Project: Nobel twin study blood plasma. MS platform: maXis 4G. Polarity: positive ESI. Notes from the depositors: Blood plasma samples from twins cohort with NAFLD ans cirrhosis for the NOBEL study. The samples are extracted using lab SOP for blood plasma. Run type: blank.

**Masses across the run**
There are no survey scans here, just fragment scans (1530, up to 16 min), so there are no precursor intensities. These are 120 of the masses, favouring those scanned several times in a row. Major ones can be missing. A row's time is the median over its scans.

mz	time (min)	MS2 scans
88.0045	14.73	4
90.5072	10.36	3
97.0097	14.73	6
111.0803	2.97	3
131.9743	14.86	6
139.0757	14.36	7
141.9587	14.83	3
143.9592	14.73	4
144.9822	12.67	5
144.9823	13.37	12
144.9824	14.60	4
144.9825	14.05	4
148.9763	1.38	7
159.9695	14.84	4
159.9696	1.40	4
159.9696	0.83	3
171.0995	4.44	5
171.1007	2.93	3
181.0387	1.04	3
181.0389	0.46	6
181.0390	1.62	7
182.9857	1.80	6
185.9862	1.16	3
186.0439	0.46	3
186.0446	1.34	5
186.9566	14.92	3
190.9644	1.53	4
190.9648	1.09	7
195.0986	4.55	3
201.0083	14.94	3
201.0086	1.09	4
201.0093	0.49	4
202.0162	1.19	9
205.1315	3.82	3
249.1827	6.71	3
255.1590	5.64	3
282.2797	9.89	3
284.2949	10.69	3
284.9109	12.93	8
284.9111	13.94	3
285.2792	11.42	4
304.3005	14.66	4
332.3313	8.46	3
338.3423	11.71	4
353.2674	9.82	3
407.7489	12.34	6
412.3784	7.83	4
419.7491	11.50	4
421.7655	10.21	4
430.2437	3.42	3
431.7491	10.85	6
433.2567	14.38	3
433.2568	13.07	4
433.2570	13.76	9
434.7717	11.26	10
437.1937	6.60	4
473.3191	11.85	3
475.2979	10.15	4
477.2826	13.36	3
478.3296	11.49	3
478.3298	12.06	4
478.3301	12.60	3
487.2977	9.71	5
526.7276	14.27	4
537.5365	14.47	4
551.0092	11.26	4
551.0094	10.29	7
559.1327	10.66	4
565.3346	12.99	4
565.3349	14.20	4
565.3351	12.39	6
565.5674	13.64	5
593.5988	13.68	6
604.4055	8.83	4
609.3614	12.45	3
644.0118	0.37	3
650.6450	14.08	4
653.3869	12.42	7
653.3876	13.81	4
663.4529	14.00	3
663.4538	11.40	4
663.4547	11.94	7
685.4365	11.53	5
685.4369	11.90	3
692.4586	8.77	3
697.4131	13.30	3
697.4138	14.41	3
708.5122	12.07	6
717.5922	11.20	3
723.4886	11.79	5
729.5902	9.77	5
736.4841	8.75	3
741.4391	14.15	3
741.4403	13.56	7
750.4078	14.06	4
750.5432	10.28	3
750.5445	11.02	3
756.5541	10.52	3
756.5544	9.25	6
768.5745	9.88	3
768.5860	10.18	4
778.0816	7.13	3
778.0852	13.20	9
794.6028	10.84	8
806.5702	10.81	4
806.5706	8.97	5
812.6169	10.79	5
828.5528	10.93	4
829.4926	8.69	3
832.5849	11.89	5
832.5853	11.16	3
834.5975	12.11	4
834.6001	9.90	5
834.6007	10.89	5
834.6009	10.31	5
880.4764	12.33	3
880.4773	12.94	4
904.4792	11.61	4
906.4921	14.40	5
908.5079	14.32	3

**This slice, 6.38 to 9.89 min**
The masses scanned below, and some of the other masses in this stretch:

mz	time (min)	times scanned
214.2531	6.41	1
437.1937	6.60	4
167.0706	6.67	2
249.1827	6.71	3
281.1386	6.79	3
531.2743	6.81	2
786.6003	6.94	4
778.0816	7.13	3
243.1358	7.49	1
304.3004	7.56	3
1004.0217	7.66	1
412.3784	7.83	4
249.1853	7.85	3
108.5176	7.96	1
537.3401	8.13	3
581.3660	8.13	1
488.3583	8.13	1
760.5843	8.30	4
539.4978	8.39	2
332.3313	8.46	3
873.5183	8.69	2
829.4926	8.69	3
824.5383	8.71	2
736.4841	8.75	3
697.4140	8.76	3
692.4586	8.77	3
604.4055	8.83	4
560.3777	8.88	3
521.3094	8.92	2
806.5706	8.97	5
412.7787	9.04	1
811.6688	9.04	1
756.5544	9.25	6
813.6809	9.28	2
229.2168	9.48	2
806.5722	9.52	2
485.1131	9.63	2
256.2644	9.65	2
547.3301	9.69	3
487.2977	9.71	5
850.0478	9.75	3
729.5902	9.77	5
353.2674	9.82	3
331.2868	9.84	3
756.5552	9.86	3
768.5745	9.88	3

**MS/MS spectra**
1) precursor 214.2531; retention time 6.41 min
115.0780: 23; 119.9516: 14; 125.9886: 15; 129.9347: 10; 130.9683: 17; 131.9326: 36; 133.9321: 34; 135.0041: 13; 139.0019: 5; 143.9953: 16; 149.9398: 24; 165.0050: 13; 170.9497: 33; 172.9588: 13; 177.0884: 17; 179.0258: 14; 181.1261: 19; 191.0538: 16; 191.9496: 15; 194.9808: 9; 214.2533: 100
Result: Tentative composition C14H32N+. Some main peaks are unassigned, so the spectrum may be mixed.

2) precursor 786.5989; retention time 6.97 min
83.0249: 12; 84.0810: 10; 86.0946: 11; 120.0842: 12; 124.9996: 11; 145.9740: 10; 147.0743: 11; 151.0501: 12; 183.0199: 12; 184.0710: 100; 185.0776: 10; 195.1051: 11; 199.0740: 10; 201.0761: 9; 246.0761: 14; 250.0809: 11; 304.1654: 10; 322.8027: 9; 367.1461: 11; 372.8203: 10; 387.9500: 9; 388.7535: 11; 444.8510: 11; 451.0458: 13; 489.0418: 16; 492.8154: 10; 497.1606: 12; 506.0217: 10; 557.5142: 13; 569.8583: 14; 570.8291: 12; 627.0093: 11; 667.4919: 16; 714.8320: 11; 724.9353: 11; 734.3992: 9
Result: Tentative composition C44H85NO8P+.

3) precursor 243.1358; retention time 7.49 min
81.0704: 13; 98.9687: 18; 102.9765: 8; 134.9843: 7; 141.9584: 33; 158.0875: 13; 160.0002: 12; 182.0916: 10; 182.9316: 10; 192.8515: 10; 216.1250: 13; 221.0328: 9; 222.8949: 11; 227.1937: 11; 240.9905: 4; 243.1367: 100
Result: Losses from the precursor: HCN to 216.1250.

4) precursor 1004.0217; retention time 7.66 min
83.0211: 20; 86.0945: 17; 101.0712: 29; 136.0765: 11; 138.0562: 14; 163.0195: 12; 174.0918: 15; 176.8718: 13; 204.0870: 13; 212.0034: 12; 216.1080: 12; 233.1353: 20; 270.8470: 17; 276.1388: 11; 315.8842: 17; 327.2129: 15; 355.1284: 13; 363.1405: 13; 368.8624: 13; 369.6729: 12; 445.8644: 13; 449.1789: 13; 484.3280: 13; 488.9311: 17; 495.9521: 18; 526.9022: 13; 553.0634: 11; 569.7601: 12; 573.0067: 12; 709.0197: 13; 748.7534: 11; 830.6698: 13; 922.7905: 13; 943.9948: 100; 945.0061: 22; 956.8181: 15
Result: No annotation.

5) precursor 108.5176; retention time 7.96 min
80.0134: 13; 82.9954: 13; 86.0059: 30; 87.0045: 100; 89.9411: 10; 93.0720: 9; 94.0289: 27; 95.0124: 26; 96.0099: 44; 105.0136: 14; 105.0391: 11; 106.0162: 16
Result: Not annotated.

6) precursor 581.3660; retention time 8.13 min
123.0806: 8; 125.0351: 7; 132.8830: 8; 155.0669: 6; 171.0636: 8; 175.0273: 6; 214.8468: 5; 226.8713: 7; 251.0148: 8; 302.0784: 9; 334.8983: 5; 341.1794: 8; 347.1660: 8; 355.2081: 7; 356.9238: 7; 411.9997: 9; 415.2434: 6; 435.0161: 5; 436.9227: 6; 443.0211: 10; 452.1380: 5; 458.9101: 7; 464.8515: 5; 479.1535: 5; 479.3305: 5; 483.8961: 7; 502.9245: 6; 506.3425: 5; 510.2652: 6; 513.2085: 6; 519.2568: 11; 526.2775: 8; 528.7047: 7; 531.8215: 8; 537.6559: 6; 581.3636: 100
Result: Tentative composition C30H54NaO9+. This ion alone may not settle the call.

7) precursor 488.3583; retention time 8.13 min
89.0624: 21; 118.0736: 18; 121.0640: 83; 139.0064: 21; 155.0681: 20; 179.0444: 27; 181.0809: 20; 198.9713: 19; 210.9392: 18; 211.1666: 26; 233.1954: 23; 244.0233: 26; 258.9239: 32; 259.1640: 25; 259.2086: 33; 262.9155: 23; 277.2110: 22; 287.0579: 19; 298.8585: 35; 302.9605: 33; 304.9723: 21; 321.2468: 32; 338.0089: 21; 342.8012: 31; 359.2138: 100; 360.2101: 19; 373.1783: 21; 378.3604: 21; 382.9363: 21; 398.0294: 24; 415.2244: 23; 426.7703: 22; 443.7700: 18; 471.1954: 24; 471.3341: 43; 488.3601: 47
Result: Ion formula C26H50NO7+; adduct and structure open. A better scan would help confirm this. Some main peaks are unassigned, so the spectrum may be mixed.

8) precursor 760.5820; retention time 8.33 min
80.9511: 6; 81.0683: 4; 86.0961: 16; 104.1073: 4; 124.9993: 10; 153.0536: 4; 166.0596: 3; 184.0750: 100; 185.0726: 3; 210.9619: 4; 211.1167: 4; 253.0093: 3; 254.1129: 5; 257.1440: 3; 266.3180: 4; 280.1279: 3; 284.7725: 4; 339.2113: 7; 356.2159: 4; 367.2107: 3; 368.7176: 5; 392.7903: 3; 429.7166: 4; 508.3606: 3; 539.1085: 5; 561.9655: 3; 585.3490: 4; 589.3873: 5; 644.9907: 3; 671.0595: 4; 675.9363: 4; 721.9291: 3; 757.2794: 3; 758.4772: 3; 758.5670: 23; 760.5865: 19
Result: Probably PC 34:1, C42H82NO8P, as [M+H]+.
Annotated peaks:
- 760.5865 = C42H83NO8P+ precursor
- 589.3873 = C31H58O8P+
- 339.2113 = C26H27+
- 184.0750 = C12H10NO+
- 124.9993 = C2H6O4P+
- 104.1073 = C5H14NO+
- 86.0961 = C5H12N+

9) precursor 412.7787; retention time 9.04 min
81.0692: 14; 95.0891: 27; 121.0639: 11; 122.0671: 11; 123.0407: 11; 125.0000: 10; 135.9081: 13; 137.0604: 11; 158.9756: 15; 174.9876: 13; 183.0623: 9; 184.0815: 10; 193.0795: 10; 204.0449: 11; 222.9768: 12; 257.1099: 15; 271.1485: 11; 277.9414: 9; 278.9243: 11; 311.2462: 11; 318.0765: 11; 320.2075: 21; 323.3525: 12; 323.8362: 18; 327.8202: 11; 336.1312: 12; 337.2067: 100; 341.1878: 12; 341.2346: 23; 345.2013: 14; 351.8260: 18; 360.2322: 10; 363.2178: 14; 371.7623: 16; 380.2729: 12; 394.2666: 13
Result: No annotation.

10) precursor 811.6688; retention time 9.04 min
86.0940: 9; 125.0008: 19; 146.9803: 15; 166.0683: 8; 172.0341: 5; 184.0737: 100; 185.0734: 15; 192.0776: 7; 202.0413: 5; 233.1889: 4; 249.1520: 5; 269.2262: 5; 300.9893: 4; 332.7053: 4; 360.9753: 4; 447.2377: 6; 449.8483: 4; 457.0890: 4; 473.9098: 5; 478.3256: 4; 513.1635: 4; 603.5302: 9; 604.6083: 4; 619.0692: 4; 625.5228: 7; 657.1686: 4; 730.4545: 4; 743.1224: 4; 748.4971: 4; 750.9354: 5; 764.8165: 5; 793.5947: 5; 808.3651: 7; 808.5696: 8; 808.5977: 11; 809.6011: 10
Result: Ion C47H92N2O6P+, likely [M+H]+ of C47H91N2O6P; structure open. Class: Sphingolipids.
Annotated peaks:
- 269.2262 = C20H29+
- 233.1889 = C16H25O+
- 192.0776 = C7H15NO3P+
- 184.0737 = C5H15NO4P+

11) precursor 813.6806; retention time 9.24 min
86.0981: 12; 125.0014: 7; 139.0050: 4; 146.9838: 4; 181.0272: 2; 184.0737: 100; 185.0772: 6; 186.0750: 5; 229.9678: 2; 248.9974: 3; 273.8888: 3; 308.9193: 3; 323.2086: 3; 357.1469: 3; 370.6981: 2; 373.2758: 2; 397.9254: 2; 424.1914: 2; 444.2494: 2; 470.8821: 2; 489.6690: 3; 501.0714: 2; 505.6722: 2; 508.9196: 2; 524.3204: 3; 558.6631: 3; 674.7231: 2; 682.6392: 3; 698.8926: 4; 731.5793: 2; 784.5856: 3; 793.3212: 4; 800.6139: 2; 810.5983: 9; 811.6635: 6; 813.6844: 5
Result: Probably SM 42:2;O2, C47H93N2O6P, as [M+H]+. A better scan would help confirm this.
Annotated peaks:
- 813.6844 = C47H94N2O6P+ precursor
- 184.0737 = C5H15NO4P+

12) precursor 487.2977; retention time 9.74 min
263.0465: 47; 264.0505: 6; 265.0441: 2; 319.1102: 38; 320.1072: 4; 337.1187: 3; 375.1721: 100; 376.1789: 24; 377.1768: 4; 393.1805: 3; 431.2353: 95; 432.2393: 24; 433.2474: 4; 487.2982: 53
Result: [M+H]+ of C29H43O4P; best candidate, uncertain: CC(C)(C)c1cc2c(c(C(C)(C)C)c1)OP(=O)(O)Oc1c(cc(C(C)(C)C)cc1C(C)(C)C)C2. Class: Organic phosphoric acids and derivatives.
Annotated peaks:
- 487.2982 = C29H44O4P+ precursor
- 431.2353 = C25H36O4P+ loss of C4H8
- 376.1789 = C21H29O4P+•
- 375.1721 = C21H28O4P+
- 319.1102 = C17H20O4P+
- 263.0465 = C13H12O4P+
Candidates for C29H43O4P [M+H]+, with the chance of each:
- 0.56 CC(C)(C)c1cc2c(c(C(C)(C)C)c1)OP(=O)(O)Oc1c(cc(C(C)(C)C)cc1C(C)(C)C)C2
- 0.03 COP1(=O)Oc2c(cc(C(C)(C)C)cc2C(C)(C)C)-c2cc(C(C)(C)C)cc(C(C)(C)C)c2O1
- 0.03 CC(C)(C)c1cc(C(C)(C)C)c2cc1Cc1cc(c(C(C)(C)C)cc1C(C)(C)C)OP(=O)(O)O2
- 0.38 something else

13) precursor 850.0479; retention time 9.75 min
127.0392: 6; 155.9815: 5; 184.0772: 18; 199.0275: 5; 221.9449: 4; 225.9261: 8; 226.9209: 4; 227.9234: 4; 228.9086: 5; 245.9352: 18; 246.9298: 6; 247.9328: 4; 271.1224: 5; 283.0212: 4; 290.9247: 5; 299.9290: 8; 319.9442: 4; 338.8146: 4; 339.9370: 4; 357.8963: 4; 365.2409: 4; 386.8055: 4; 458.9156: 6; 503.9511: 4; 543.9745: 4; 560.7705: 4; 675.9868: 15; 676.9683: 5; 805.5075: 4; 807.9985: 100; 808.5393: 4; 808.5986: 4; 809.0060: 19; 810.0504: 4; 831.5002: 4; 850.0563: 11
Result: Losses from the precursor: C3H6 to 807.9985.

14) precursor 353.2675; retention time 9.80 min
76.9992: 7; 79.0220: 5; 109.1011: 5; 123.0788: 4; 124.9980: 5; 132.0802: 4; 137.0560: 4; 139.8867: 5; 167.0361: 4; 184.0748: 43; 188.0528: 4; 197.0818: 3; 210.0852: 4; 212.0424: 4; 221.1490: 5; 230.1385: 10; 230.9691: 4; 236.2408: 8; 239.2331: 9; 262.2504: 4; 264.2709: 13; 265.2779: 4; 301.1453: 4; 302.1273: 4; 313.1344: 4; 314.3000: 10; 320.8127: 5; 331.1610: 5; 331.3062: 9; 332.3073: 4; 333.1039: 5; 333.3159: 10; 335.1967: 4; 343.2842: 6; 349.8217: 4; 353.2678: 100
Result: Unknown.

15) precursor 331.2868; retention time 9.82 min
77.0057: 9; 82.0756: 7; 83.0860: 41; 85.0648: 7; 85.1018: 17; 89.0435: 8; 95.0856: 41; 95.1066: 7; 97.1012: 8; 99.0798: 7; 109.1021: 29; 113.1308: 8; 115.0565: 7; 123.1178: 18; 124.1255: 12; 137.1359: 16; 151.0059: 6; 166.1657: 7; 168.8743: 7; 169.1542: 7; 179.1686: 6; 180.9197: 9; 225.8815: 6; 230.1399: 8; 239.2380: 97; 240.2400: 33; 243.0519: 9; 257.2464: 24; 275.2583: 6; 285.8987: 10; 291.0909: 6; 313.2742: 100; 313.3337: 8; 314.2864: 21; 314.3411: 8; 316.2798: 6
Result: No annotation.

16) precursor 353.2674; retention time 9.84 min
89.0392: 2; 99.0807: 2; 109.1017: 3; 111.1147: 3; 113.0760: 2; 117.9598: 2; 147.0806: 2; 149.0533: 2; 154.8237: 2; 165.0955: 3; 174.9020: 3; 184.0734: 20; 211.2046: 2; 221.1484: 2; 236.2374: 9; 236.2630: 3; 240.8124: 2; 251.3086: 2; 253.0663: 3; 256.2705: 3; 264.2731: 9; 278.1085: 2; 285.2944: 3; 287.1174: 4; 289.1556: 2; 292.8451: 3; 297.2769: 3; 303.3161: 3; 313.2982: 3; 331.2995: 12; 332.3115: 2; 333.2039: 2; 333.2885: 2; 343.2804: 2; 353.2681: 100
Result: Not annotated.

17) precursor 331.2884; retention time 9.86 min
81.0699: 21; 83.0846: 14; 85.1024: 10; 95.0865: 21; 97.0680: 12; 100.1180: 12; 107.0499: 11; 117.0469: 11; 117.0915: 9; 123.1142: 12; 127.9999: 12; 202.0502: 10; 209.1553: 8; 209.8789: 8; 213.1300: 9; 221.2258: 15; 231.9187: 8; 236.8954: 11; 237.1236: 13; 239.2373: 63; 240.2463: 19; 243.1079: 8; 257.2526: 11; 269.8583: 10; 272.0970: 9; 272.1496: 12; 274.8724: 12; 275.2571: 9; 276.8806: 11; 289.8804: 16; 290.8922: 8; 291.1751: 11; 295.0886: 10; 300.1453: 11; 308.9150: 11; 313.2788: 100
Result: Losses from the precursor: H2O to 313.2788.

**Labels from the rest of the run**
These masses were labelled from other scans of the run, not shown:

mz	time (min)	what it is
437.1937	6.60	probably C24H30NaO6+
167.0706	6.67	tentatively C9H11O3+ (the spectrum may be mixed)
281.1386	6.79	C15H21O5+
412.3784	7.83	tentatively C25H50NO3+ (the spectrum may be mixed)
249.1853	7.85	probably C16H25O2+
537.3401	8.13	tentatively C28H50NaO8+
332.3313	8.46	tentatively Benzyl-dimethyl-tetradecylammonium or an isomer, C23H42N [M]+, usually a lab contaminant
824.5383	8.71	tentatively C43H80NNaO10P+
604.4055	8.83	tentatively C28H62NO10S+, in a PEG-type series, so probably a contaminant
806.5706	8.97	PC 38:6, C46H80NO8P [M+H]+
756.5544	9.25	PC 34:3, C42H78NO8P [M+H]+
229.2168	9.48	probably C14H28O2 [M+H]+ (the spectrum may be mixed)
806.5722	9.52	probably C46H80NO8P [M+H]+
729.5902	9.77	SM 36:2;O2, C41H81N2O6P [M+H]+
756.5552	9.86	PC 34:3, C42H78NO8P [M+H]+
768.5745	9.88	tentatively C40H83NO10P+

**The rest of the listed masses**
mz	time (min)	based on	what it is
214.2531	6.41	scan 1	tentatively C14H32N+ (the spectrum may be mixed)
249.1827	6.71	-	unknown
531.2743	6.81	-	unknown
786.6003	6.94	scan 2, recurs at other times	tentatively C44H85NO8P+ (perhaps background, or a peak's tail)
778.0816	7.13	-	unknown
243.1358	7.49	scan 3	unknown
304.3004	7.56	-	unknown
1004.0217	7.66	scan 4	unknown
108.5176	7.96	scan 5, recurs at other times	unknown (perhaps background, or a peak's tail)
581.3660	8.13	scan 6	tentatively C30H54NaO9+
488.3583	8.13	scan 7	probably C26H50NO7+ (the spectrum may be mixed)
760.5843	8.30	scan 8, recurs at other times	likely PC 34:1, C42H82NO8P [M+H]+ (perhaps background, or a peak's tail)
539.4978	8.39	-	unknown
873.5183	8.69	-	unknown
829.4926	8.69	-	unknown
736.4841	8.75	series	likely an ethoxylated polymer, in a series 44.026 Da apart in neutral mass
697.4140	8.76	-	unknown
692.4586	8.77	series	likely an ethoxylated polymer, in a series 44.026 Da apart in neutral mass
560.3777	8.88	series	likely an ethoxylated polymer, in a series 44.026 Da apart in neutral mass
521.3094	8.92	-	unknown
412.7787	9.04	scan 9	unknown
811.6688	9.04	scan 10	probably C47H91N2O6P [M+H]+
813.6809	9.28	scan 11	likely SM 42:2;O2, C47H93N2O6P [M+H]+
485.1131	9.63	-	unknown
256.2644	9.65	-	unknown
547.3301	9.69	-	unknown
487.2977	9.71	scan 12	tentatively CC(C)(C)c1cc2c(c(C(C)(C)C)c1)OP(=O)(O)Oc1c(cc(C(C)(C)C)cc1C(C)(C)C)C2, C29H43O4P [M+H]+, usually a lab contaminant
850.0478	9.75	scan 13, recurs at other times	unknown (perhaps background, or a peak's tail)
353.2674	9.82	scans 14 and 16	unknown
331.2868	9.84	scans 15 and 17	unknown